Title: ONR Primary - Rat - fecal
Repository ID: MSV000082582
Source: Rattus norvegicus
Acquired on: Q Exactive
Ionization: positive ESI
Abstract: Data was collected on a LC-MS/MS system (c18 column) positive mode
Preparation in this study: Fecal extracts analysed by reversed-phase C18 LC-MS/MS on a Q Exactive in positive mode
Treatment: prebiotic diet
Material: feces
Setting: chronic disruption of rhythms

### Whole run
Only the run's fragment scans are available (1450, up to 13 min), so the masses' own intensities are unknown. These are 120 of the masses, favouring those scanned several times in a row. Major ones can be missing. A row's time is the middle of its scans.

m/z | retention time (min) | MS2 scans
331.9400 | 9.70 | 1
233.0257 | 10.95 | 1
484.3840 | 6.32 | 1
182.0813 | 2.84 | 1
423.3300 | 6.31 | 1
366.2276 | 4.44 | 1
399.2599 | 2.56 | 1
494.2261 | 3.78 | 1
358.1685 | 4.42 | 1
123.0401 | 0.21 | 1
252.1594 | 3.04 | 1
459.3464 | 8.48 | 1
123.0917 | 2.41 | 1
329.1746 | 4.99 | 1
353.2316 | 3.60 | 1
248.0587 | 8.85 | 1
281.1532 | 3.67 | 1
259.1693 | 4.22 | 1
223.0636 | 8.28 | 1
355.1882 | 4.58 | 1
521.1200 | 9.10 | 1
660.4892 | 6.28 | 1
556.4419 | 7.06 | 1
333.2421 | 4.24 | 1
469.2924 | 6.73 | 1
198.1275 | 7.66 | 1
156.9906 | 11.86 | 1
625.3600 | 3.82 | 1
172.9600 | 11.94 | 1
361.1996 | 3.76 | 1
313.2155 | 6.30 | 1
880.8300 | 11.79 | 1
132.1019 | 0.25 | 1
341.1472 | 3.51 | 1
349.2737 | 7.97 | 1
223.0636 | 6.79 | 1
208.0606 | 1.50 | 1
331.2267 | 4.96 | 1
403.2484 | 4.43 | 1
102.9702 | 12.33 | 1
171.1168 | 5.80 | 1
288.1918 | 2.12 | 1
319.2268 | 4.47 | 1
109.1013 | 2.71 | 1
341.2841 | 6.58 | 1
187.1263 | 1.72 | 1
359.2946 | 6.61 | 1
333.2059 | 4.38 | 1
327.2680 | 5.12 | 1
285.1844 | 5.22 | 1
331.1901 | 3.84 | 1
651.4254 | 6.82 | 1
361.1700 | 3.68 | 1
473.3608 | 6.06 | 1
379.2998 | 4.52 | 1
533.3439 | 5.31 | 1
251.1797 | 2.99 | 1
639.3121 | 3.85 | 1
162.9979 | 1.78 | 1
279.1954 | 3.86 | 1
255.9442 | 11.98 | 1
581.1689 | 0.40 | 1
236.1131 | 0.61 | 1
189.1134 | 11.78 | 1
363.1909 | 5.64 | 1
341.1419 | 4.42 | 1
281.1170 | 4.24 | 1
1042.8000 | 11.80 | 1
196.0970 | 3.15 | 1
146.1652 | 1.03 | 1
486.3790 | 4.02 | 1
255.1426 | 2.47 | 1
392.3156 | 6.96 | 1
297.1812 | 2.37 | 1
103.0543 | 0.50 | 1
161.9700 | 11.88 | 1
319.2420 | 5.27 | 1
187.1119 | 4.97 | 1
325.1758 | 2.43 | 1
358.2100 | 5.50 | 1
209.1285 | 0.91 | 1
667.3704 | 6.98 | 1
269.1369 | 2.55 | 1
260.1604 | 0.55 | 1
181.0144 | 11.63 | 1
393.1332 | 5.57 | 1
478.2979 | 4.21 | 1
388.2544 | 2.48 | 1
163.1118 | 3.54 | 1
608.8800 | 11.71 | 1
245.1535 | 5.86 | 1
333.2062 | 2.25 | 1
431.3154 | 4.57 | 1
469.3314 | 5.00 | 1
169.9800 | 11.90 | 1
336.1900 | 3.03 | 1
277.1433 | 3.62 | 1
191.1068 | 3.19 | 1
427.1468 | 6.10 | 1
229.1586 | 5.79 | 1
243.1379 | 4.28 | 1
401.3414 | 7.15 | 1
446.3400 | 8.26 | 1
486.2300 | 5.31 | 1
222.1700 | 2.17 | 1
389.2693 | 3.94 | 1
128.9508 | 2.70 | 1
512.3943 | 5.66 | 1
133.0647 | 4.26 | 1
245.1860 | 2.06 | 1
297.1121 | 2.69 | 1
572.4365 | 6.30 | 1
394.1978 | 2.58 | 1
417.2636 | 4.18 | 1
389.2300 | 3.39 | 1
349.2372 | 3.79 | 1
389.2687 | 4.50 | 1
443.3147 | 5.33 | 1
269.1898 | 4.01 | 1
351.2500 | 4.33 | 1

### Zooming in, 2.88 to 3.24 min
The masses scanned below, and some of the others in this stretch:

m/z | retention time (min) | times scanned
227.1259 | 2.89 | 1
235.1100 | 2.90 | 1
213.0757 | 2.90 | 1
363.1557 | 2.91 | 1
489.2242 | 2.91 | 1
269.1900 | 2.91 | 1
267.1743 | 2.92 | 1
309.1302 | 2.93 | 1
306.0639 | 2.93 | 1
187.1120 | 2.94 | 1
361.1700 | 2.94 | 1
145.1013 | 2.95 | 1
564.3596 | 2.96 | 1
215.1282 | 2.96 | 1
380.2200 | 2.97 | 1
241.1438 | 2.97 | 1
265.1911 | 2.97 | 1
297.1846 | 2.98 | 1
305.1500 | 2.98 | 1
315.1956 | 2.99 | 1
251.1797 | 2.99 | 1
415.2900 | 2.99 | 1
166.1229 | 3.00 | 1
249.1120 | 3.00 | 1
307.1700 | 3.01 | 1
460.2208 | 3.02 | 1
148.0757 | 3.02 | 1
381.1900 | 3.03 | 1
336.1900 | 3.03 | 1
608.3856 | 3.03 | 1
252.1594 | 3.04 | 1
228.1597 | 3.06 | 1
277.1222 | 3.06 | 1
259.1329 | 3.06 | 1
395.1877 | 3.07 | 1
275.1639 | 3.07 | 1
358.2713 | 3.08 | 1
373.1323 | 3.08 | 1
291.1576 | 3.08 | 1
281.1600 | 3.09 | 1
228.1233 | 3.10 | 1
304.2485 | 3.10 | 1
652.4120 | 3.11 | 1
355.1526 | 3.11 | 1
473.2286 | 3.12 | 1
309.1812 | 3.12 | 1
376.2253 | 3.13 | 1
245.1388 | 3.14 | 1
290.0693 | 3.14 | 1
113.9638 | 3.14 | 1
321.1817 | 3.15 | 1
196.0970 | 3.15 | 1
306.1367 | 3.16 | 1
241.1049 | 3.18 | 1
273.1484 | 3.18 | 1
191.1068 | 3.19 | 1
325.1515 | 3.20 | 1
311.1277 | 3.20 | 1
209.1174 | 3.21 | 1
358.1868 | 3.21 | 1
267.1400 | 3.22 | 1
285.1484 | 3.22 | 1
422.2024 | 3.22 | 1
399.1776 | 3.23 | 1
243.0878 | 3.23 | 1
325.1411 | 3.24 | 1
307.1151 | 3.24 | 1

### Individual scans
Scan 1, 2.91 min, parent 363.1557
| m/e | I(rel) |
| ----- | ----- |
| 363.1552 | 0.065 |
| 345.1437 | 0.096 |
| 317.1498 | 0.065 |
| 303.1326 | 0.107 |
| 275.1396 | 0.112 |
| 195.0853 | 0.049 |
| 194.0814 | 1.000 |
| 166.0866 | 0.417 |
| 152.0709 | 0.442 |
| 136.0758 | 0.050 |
Ion formula probably C18H23N2O6+.
Fragment ions: 136.0758 C8H10NO+; 152.0709 C8H10NO2+; 166.0866 C9H12NO2+; 194.0814 C10H12NO3+; 275.1396 C15H19N2O3+ (loss of C3H4O3); 317.1498 C17H21N2O4+ (loss of CH2O2); 345.1437 C18H21N2O5+ (loss of H2O); 363.1552 C18H23N2O6+ precursor

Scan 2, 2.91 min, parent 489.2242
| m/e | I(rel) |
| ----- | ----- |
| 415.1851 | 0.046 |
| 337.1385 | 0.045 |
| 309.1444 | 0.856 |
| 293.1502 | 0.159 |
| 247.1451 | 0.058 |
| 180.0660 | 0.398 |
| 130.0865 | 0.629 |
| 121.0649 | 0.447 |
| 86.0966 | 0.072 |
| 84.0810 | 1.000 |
Small ions: 130.0865 C6H12NO2+, 121.0649 C8H9O+, 86.0966 C5H12N+, 84.0810 C5H10N+. Commonly read as 84.0810 (lysine or pipecolate immonium), though other structures fit. Ranked ion formulas (unconfirmed): C25H33N2O8+, score 0.18. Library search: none.

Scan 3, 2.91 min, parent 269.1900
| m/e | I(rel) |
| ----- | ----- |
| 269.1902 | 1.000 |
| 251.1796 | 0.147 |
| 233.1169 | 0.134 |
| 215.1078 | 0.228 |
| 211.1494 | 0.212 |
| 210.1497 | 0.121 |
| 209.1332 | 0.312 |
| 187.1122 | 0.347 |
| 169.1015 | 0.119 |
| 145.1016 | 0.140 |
Ion formula probably C19H25O+.
Fragment ions: 145.1016 C11H13+; 169.1015 C13H13+; 187.1122 C13H15O+ (loss of C6H10); 209.1332 C16H17+ (loss of C3H8O); 211.1494 C16H19+ (loss of C3H6O); 251.1796 C19H23+ (loss of H2O); 269.1902 C19H25O+ precursor

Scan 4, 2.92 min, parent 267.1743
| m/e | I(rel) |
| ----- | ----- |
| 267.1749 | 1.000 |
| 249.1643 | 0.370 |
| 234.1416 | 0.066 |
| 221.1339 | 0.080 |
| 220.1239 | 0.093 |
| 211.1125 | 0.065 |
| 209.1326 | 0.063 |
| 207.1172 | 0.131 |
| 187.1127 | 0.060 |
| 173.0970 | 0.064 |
The ion is C19H23O+.
Fragment ions: 173.0970 C12H13O+ (loss of C7H10); 187.1127 C13H15O+ (loss of C6H8); 207.1172 C16H15+ (loss of C3H8O); 209.1326 C16H17+ (loss of C3H6O); 211.1125 C15H15O+ (loss of C4H8); 234.1416 C18H18+•; 249.1643 C19H21+ (loss of H2O); 267.1749 C19H23O+ precursor

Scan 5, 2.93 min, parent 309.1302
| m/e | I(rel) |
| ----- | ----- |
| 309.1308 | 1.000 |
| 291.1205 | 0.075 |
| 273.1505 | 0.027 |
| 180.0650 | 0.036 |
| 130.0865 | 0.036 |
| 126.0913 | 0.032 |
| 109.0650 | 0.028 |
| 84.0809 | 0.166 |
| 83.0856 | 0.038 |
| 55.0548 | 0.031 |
Ion formula probably C12H25N2O3S2+. This scan alone may not settle the call.
Fragment ions: 55.0548 C4H7+; 83.0856 C6H11+; 84.0809 C5H10N+; 109.0650 C7H9O+; 126.0913 C7H12NO+; 130.0865 C6H12NO2+; 291.1205 C12H23N2O2S2+ (loss of H2O); 309.1308 C12H25N2O3S2+ precursor

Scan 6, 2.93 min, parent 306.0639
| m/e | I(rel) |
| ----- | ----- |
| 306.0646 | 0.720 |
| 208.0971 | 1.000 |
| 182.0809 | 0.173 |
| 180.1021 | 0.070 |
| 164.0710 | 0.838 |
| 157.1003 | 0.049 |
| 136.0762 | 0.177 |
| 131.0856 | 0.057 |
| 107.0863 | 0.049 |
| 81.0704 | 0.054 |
Ion C11H16NO7S+; neutral C11H15NO7S, RDBE 5; structure open.
Fragment ions: 81.0704 C6H9+; 107.0863 C8H11+; 131.0856 C10H11+; 136.0762 C8H10NO+; 164.0710 C9H10NO2+; 180.1021 C10H14NO2+; 182.0809 C9H12NO3+; 208.0971 C11H14NO3+ (loss of H2O4S); 306.0646 C11H16NO7S+ precursor

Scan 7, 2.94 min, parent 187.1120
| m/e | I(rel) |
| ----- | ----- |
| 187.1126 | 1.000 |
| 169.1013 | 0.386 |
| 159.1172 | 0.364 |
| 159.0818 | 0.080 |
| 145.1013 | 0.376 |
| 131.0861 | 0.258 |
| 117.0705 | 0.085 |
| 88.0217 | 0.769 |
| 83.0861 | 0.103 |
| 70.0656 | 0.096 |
Neutral losses: H2O to 169.1013, CO to 159.1172, C2H4 to 159.0818, C2H2O to 145.1013. Small ions: 169.1013 C13H13+, 159.1172 C12H15+, 145.1013 C11H13+, 131.0861 C10H11+, 117.0705 C9H9+. No formula scored well. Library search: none.

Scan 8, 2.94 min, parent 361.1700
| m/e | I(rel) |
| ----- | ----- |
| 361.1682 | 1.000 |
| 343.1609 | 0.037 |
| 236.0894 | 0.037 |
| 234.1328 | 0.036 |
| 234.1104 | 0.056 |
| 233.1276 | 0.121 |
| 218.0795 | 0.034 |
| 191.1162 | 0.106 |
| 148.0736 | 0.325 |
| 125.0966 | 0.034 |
Neutral losses: H2O to 343.1609. Small ions: 125.0966 C8H13O+. No formula scored well. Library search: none.

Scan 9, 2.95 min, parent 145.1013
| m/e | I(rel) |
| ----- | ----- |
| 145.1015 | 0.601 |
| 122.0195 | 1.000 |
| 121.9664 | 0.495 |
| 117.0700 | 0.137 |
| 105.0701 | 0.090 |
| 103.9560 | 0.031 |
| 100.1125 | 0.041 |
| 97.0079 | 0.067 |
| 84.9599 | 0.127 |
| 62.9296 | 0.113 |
Ion formula probably C11H13+. Possibly formed in the source. Much of the strong signal is not assigned to this ion.

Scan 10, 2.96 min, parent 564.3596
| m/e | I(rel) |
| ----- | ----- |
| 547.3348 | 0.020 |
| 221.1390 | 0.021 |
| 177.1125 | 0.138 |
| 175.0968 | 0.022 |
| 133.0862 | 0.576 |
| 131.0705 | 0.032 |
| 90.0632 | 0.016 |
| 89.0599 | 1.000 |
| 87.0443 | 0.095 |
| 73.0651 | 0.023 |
Putatively dodecaethylene glycol (C24H50O13, [M+NH4]+): OCCOCCOCCOCCOCCOCCOCCOCCOCCOCCOCCOCCO.
Fragment ions: 73.0651 C4H9O+; 87.0443 C4H7O2+; 89.0599 C4H9O2+ from *CCOCCO; 131.0705 C6H11O3+; 133.0862 C6H13O3+ from *CCOCCOCCO; 175.0968 C8H15O4+; 177.1125 C8H17O4+ from *CCOCCOCCOCCO; 221.1390 C10H21O5+ from *CCOCCOCCOCCOCCO; 547.3348 C24H51O13+ (loss of NH3)

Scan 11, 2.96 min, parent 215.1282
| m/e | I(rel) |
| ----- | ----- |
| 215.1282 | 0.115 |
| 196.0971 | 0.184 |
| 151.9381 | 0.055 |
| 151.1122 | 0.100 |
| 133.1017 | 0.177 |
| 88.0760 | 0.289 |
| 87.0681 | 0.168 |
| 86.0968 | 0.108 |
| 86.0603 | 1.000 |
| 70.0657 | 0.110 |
Neutral losses: CH2O2 + H2O to 151.1122. Small ions: 151.1122 C10H15O+, 86.0968 C5H12N+, 70.0657 C4H8N+. No formula scored well. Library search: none.

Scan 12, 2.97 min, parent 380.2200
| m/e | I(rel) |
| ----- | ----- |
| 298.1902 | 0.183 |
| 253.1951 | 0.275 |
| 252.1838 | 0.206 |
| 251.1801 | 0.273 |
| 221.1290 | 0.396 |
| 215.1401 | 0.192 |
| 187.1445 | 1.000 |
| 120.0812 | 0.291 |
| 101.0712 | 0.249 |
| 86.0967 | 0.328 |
Ion formula probably C19H30N3O5+. This scan alone may not settle the call.
Ranked candidates for C19H29N3O5 [M+H]+: Thr-Phe-Ile, CCC(C)C(NC(=O)C(Cc1ccccc1)NC(=O)C(N)C(C)O)C(=O)O, p=0.09; Thr-Phe-Leu, CC(C)CC(NC(=O)C(Cc1ccccc1)NC(=O)C(N)C(C)O)C(=O)O, p=0.03; not listed, p=0.88
Fragment ions: 86.0967 C5H12N+; 101.0712 C4H9N2O+; 120.0812 C8H10N+; 187.1445 C9H19N2O2+; 215.1401 C10H19N2O3+; 221.1290 C12H17N2O2+; 252.1838 C14H24N2O2+•; 298.1902 C15H26N2O4+•

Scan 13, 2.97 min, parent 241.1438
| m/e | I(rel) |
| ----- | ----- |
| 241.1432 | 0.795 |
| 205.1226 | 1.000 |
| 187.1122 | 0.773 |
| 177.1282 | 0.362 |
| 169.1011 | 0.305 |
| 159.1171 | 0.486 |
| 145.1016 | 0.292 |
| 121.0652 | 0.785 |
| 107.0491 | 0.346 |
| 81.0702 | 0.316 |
C13H21O4+; most likely C13H20O4 as [M+H]+. No structure assigned.
Fragment ions: 81.0702 C6H9+; 107.0491 C7H7O+; 121.0652 C8H9O+; 145.1016 C11H13+; 159.1171 C12H15+; 169.1011 C13H13+; 177.1282 C12H17O+ (loss of CH2O2 + H2O); 187.1122 C13H15O+ (loss of 3 H2O); 205.1226 C13H17O2+ (loss of 2 H2O); 241.1432 C13H21O4+ precursor

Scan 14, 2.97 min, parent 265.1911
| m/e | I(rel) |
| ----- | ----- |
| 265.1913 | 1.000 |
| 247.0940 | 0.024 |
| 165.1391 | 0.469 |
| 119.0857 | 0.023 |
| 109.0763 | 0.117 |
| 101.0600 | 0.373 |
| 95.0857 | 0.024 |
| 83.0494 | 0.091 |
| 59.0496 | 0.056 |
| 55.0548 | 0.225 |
Ion formula probably C15H25N2O2+.
Fragment ions: 55.0548 C4H7+; 59.0496 C3H7O+; 83.0494 C5H7O+; 95.0857 C7H11+; 101.0600 C5H9O2+; 109.0763 C6H9N2+; 119.0857 C9H11+; 165.1391 C10H17N2+; 265.1913 C15H25N2O2+ precursor

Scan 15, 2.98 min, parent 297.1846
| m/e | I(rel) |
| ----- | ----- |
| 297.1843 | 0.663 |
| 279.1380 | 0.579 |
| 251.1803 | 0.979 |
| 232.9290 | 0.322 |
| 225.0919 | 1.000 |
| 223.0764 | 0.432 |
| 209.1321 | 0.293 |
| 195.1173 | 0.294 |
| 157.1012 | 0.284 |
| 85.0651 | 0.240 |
The ion is C20H25O2+.
Ranked candidates: CC(C)(O)c1ccc2c(c1)C(O)CC1C(C)(C(=O)O)CCCC21C as [M+H-2H2O]+, p=0.08; C=C(C)c1ccc2c(c1)C=CC1C(C)(C(=O)O)CCCC21C as [M+H]+, p=0.05; 15-Hydroxy-6-en-dehydroabietic acid, CC(C)(O)c1ccc2c(c1)C=CC1C(C)(C(=O)O)CCCC21C as [M+H-H2O]+, p=0.04; not listed, p=0.83
Fragment ions: 85.0651 C5H9O+; 157.1012 C12H13+; 195.1173 C15H15+; 209.1321 C16H17+ (loss of C4H8O2); 225.0919 C15H13O2+ (loss of C5H12); 251.1803 C19H23+ (loss of CH2O2); 297.1843 C20H25O2+ precursor

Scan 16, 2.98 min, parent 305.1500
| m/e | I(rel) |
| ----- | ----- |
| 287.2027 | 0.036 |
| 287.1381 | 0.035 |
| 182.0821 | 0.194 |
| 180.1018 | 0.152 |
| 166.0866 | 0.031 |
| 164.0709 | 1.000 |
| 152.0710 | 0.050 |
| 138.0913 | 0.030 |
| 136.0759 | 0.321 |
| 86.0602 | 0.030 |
The ion is C16H21N2O4+. Class: Pyridines and derivatives.
Fragment ions: 136.0759 C8H10NO+; 152.0710 C8H10NO2+; 164.0709 C9H10NO2+; 180.1018 C10H14NO2+; 182.0821 C9H12NO3+

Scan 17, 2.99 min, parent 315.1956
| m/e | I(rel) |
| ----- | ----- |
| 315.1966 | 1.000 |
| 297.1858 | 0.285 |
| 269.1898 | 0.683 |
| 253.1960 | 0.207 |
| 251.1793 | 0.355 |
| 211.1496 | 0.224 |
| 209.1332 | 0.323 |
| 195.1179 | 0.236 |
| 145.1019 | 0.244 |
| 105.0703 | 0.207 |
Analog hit: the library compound | C=C1CCC2C(C)(C(=O)O)CCCC2(C)C1CCC(=CCO)CO | [M+H-H2O]+ | delta -4.0313 | -H4. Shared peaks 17, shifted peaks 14. That gives C20H27O3+. The link is tentative.
Fragment ions: 105.0703 C8H9+; 145.1019 C11H13+; 195.1179 C15H15+; 209.1332 C16H17+; 251.1793 C19H23+ (loss of CH2O2 + H2O); 269.1898 C19H25O+ (loss of CH2O2); 297.1858 C20H25O2+ (loss of H2O); 315.1966 C20H27O3+ precursor

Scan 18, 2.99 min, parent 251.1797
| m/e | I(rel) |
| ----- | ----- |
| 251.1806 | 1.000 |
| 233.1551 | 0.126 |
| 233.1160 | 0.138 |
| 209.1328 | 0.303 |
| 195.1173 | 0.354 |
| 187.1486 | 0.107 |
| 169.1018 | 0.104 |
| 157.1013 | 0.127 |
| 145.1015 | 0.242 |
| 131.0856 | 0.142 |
Neutral losses: C3H6 to 209.1328, C4H8 to 195.1173. Small ions: 169.1018 C13H13+, 157.1013 C12H13+, 145.1015 C11H13+, 131.0856 C10H11+. No formula scored well. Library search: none.

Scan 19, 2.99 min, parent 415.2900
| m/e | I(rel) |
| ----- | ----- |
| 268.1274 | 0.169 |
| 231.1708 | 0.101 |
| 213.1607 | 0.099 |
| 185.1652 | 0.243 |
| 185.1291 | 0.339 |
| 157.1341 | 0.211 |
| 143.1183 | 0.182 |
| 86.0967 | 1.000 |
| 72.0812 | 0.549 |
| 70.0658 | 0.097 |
C20H39N4O5+; most likely C20H38N4O5 as [M+H]+. No structure assigned.
Ranked candidates for C20H38N4O5 [M+H]+: CCC(C)C(NC(=O)C(NC(=O)C(NC(=O)C(C)N)C(C)CC)C(C)C)C(=O)O (in silico), p=0.07; CCC(C)C(NC(=O)C(C)N)C(=O)NC(C(=O)NC(CC(C)C)C(=O)O)C(C)C (in silico), p=0.03; not listed, p=0.90
Fragment ions: 70.0658 C4H8N+; 72.0812 C4H10N+; 86.0967 C5H12N+; 143.1183 C7H15N2O+; 157.1341 C8H17N2O+; 185.1291 C9H17N2O2+; 185.1652 C10H21N2O+; 213.1607 C11H21N2O2+; 231.1708 C11H23N2O3+

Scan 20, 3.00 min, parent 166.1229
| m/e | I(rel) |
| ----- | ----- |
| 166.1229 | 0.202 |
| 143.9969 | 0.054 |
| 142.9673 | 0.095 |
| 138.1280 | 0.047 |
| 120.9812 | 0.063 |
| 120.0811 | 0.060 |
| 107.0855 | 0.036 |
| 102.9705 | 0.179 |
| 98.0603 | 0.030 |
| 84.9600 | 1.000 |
Ion formula probably C10H16NO+. Much of the strong signal is not assigned to this ion.

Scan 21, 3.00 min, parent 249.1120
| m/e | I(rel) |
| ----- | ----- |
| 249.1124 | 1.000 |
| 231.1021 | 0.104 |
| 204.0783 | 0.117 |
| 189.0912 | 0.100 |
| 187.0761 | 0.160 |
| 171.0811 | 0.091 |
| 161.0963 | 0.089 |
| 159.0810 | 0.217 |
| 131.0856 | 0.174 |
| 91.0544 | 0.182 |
The ion is C14H17O4+.
Fragment ions: 91.0544 C7H7+; 131.0856 C10H11+; 159.0810 C11H11O+ (loss of C3H6O3); 161.0963 C11H13O+ (loss of C3H4O3); 171.0811 C12H11O+ (loss of C2H6O3); 187.0761 C12H11O2+ (loss of C2H6O2); 189.0912 C12H13O2+ (loss of C2H4O2); 204.0783 C12H12O3+•; 231.1021 C14H15O3+ (loss of H2O); 249.1124 C14H17O4+ precursor

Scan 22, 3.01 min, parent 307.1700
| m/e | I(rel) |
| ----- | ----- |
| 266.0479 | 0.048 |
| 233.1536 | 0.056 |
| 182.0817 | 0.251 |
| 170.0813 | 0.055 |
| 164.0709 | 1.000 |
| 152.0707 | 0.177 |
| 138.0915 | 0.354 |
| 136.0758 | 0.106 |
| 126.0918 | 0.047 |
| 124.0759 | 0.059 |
No formula scored well. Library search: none.

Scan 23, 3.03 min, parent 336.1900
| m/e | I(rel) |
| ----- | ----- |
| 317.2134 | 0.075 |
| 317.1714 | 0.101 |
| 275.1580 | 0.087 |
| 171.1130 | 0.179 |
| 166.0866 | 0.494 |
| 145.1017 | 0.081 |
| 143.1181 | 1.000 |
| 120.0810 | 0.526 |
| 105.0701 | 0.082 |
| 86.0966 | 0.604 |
C17H26N3O4+; most likely C17H25N3O4 as [M+H]+. No structure assigned.
Ranked candidates for C17H25N3O4 [M+H]+: Gly-Leu-Phe, CC(C)CC(NC(=O)CN)C(=O)NC(Cc1ccccc1)C(=O)O, p=0.20; Leu-Gly-Phe, CC(C)CC(N)C(=O)NCC(=O)NC(Cc1ccccc1)C(=O)O, p=0.05; Val-Ala-Phe, CC(NC(=O)C(N)C(C)C)C(=O)NC(Cc1ccccc1)C(=O)O, p=0.04; not listed, p=0.71
Fragment ions: 86.0966 C5H12N+; 105.0701 C8H9+; 120.0810 C8H10N+; 143.1181 C7H15N2O+; 145.1017 C11H13+; 166.0866 C9H12NO2+; 171.1130 C8H15N2O2+

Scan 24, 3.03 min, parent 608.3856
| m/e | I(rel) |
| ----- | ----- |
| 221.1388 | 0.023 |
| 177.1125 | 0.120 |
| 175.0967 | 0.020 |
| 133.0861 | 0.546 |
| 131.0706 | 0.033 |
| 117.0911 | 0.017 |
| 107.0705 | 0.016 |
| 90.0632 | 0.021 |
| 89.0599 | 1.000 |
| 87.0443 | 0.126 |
Formula C26H54O14, ion [M+NH4]+. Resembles HO-PEG13-OH (OCCOCCOCCOCCOCCOCCOCCOCCOCCOCCOCCOCCOCCO) but not peak for peak; possibly an isomer.
Fragment ions: 87.0443 C4H7O2+; 89.0599 C4H9O2+; 117.0911 C6H13O2+; 133.0861 C6H13O3+; 177.1125 C8H17O4+; 221.1388 C10H21O5+

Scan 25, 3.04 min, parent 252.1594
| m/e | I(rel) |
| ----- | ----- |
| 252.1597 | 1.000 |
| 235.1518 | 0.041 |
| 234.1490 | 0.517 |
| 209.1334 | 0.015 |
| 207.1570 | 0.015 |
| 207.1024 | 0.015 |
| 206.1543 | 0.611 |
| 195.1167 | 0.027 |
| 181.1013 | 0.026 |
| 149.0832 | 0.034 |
C14H22NO3+; most likely C14H21NO3 as [M+H]+. No structure assigned.
Ranked candidates for C14H21NO3 [M+H]+: CC(C)CC(NCCc1ccc(O)cc1)C(=O)O, p=0.10; 8-(5-hydroxy-6-methyl-2-pyridinyl)octanoic acid, Cc1nc(CCCCCCCC(=O)O)ccc1O, p=0.06; 2-[(2-hydroxy-2-phenylethyl)amino]-4-methylpentanoic acid, CC(C)CC(NCC(O)c1ccccc1)C(=O)O, p=0.05; not listed, p=0.79
Fragment ions: 181.1013 C14H13+; 206.1543 C13H20NO+ (loss of CH2O2); 234.1490 C14H20NO2+ (loss of H2O); 252.1597 C14H22NO3+ precursor

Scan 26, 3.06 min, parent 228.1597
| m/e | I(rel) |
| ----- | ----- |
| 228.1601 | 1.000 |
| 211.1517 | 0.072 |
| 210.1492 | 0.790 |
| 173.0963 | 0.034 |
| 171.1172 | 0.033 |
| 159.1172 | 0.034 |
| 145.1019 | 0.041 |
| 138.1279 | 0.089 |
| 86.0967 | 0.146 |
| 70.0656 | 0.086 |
The ion is C12H22NO3+.
Fragment ions: 70.0656 C4H8N+; 86.0967 C5H12N+; 138.1279 C9H16N+ (loss of C3H6O3); 145.1019 C11H13+; 210.1492 C12H20NO2+ (loss of H2O); 228.1601 C12H22NO3+ precursor

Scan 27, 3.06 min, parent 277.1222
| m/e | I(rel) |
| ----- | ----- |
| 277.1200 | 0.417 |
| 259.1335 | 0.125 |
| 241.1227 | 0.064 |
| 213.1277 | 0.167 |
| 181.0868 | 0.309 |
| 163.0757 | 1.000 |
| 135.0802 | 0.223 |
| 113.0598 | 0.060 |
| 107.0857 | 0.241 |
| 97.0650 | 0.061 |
Ion formula probably C19H17O2+. This scan alone may not settle the call.
Fragment ions: 97.0650 C6H9O+; 107.0857 C8H11+; 113.0598 C6H9O2+; 135.0802 C9H11O+; 163.0757 C10H11O2+; 277.1200 C19H17O2+ precursor

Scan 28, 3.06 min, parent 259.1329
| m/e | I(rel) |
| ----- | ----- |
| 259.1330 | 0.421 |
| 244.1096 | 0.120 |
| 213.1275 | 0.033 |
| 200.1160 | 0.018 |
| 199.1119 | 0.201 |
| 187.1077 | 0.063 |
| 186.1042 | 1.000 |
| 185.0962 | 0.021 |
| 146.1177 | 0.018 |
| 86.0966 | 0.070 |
The ion is C16H19O3+.
Fragment ions: 186.1042 C13H14O+•; 199.1119 C14H15O+ (loss of C2H4O2); 244.1096 C15H16O3+•; 259.1330 C16H19O3+ precursor

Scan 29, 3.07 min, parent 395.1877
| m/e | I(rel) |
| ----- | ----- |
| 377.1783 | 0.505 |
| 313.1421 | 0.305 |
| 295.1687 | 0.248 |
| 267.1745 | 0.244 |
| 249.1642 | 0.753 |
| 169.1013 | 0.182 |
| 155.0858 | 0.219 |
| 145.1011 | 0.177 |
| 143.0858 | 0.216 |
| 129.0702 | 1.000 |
Neutral losses: H2O to 377.1783. Small ions: 169.1013 C13H13+, 155.0858 C12H11+, 145.1011 C11H13+, 143.0858 C11H11+, 129.0702 C10H9+. No formula scored well. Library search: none.

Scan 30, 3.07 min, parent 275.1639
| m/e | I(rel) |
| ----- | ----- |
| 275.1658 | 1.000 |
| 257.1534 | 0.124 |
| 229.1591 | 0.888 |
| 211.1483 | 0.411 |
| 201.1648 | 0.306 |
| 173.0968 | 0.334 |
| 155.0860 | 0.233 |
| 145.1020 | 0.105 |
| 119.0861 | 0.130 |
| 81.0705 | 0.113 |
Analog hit: 7-hydroxy-1,4a-dimethyl-9-oxo-7-propan-2-yl-2,3,4,4b,5,6,10,10a-octahydrophenanthrene-1-carboxylic acid | CC(C)C1(O)C=C2C(=O)CC3C(C)(C(=O)O)CCCC3(C)C2CC1 | [M+H-H2O]+ | delta -42.0470 | -C3H6. 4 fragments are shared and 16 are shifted. Ion formula C17H23O3+. Treat the relationship as a lead only.
Fragment ions: 81.0705 C6H9+; 119.0861 C9H11+; 145.1020 C11H13+; 155.0860 C12H11+; 173.0968 C12H13O+; 201.1648 C15H21+ (loss of C2H2O3); 211.1483 C16H19+ (loss of CH2O2 + H2O); 229.1591 C16H21O+ (loss of CH2O2); 257.1534 C17H21O2+ (loss of H2O); 275.1658 C17H23O3+ precursor

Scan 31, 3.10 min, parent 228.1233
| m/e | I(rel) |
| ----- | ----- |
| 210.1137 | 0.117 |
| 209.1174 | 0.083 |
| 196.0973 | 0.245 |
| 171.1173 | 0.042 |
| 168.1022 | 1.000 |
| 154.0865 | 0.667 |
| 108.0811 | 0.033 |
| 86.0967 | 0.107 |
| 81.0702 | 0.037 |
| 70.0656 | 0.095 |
The ion is C11H18NO4+.
Fragment ions: 70.0656 C4H8N+; 86.0967 C5H12N+; 154.0865 C8H12NO2+ (loss of C3H6O2); 168.1022 C9H14NO2+ (loss of C2H4O2); 196.0973 C10H14NO3+ (loss of CH4O); 210.1137 C11H16NO3+ (loss of H2O)

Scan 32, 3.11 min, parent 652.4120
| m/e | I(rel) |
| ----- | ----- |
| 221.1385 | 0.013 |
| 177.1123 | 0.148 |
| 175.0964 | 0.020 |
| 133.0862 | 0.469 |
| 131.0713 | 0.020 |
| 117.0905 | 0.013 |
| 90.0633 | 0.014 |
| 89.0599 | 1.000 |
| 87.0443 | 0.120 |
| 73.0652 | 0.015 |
Formula C28H58O15, ion [M+NH4]+. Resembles HO-PEG14-OH (OCCOCCOCCOCCOCCOCCOCCOCCOCCOCCOCCOCCOCCOCCO) but not peak for peak; possibly an isomer.
Fragment ions: 73.0652 C4H9O+; 87.0443 C4H7O2+; 89.0599 C4H9O2+; 117.0905 C6H13O2+; 131.0713 C6H11O3+; 133.0862 C6H13O3+; 175.0964 C8H15O4+; 177.1123 C8H17O4+; 221.1385 C10H21O5+

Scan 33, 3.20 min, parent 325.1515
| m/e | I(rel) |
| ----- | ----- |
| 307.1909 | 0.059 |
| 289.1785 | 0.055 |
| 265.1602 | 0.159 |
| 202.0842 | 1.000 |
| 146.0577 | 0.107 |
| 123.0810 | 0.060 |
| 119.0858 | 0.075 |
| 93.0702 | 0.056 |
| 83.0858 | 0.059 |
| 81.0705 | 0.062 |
Ion formula probably C17H22N2NaO3+.
Fragment ions: 81.0705 C6H9+; 83.0858 C6H11+; 93.0702 C7H9+; 119.0858 C9H11+; 123.0810 C8H11O+; 146.0577 C7H9NNaO+; 202.0842 C10H13NNaO2+

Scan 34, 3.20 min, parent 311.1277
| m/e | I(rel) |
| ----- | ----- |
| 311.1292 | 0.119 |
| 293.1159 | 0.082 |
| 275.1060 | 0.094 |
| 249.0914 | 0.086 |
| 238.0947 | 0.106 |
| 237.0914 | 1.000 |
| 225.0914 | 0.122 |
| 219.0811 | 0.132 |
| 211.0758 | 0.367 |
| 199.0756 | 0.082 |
The ion is C19H19O4+.
Fragment ions: 199.0756 C13H11O2+; 211.0758 C14H11O2+; 219.0811 C16H11O+ (loss of C3H8O3); 225.0914 C15H13O2+ (loss of C4H6O2); 237.0914 C16H13O2+ (loss of C3H6O2); 249.0914 C17H13O2+ (loss of C2H6O2); 275.1060 C19H15O2+ (loss of 2 H2O); 311.1292 C19H19O4+ precursor

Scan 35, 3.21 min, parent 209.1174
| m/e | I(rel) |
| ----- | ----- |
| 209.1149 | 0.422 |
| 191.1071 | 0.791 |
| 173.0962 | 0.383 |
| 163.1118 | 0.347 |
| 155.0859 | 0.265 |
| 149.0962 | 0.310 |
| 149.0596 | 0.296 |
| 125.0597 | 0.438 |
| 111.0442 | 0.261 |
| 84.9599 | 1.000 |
The ion is C12H17O3+.
Fragment ions: 111.0442 C6H7O2+ (loss of C6H10O); 125.0597 C7H9O2+ (loss of C5H8O); 149.0596 C9H9O2+ (loss of C3H8O); 149.0962 C10H13O+ (loss of C2H4O2); 155.0859 C12H11+ (loss of 3 H2O); 163.1118 C11H15O+ (loss of CH2O2); 173.0962 C12H13O+ (loss of 2 H2O); 191.1071 C12H15O2+ (loss of H2O)

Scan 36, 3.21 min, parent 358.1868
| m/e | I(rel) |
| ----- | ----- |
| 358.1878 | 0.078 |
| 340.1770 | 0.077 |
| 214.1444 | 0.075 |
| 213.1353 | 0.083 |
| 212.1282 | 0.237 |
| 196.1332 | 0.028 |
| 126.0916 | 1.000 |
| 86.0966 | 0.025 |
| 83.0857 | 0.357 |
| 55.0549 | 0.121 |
Neutral losses: C6H10O4 to 212.1282. Ranked ion formulas (unconfirmed): C17H28NO7+, score 0.58. Under C17H28NO7+: fragment formulas: 340.1770 C17H26NO6+, 214.1444 C11H20NO3+, 212.1282 C11H18NO3+, 126.0916 C7H12NO+, 83.0857 C6H11+, 55.0549 C4H7+. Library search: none.

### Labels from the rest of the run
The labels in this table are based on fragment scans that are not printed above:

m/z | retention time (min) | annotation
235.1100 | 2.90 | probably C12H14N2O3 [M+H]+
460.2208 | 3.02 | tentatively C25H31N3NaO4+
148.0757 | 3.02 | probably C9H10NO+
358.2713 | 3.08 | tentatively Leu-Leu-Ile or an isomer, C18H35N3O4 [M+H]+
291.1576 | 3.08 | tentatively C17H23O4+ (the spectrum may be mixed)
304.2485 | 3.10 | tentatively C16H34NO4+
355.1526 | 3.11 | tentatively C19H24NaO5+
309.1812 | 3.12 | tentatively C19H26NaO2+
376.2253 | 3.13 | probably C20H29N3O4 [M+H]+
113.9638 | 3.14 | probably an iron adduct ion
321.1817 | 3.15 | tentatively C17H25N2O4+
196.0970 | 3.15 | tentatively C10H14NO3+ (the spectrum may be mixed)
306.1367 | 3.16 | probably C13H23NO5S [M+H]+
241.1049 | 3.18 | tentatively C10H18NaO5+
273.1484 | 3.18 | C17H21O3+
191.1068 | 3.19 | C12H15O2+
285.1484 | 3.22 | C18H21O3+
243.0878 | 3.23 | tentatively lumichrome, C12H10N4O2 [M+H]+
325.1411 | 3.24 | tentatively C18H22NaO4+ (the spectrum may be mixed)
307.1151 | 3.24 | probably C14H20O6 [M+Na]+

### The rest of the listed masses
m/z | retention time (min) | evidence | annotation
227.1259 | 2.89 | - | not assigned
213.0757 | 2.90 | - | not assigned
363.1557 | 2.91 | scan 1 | tentatively C18H23N2O6+
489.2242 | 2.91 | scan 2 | not assigned
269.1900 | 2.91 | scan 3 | tentatively C19H25O+
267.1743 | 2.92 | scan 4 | C19H23O+
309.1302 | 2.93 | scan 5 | tentatively C12H25N2O3S2+
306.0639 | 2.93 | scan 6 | C11H16NO7S+
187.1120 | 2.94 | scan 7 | not assigned
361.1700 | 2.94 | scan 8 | not assigned
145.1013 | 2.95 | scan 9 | tentatively C11H13+ (the spectrum may be mixed)
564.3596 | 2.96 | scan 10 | putatively dodecaethylene glycol, C24H50O13 [M+NH4]+, usually a lab contaminant
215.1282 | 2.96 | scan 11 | not assigned
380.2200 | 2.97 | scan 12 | tentatively C19H30N3O5+
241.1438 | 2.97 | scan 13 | probably C13H20O4 [M+H]+
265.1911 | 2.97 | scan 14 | tentatively C15H25N2O2+
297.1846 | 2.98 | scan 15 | C20H25O2+
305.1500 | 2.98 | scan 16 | C16H21N2O4+
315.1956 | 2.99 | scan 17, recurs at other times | C20H27O3+ (perhaps background, or a peak's tail)
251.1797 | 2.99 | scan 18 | not assigned
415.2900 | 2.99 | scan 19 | probably C20H38N4O5 [M+H]+
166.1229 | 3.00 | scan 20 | tentatively C10H16NO+ (the spectrum may be mixed)
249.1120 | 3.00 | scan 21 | C14H17O4+
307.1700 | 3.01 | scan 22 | not assigned
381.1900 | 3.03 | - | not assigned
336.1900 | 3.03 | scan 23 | probably C17H25N3O4 [M+H]+
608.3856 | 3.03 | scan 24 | tentatively HO-PEG13-OH or an isomer, C26H54O14 [M+NH4]+, usually a lab contaminant
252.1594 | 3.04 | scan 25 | probably C14H21NO3 [M+H]+
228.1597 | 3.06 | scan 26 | C12H22NO3+
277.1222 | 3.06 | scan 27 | tentatively C19H17O2+
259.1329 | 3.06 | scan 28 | C16H19O3+
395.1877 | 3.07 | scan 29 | not assigned
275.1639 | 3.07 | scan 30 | C17H23O3+
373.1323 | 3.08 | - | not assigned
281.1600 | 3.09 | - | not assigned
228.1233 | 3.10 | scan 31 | C11H18NO4+
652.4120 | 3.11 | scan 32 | tentatively HO-PEG14-OH or an isomer, C28H58O15 [M+NH4]+, usually a lab contaminant
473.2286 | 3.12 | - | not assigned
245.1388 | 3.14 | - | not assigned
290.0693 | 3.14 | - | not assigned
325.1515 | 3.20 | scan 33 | tentatively C17H22N2NaO3+
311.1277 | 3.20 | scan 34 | C19H19O4+
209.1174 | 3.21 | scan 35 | C12H17O3+
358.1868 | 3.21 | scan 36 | not assigned
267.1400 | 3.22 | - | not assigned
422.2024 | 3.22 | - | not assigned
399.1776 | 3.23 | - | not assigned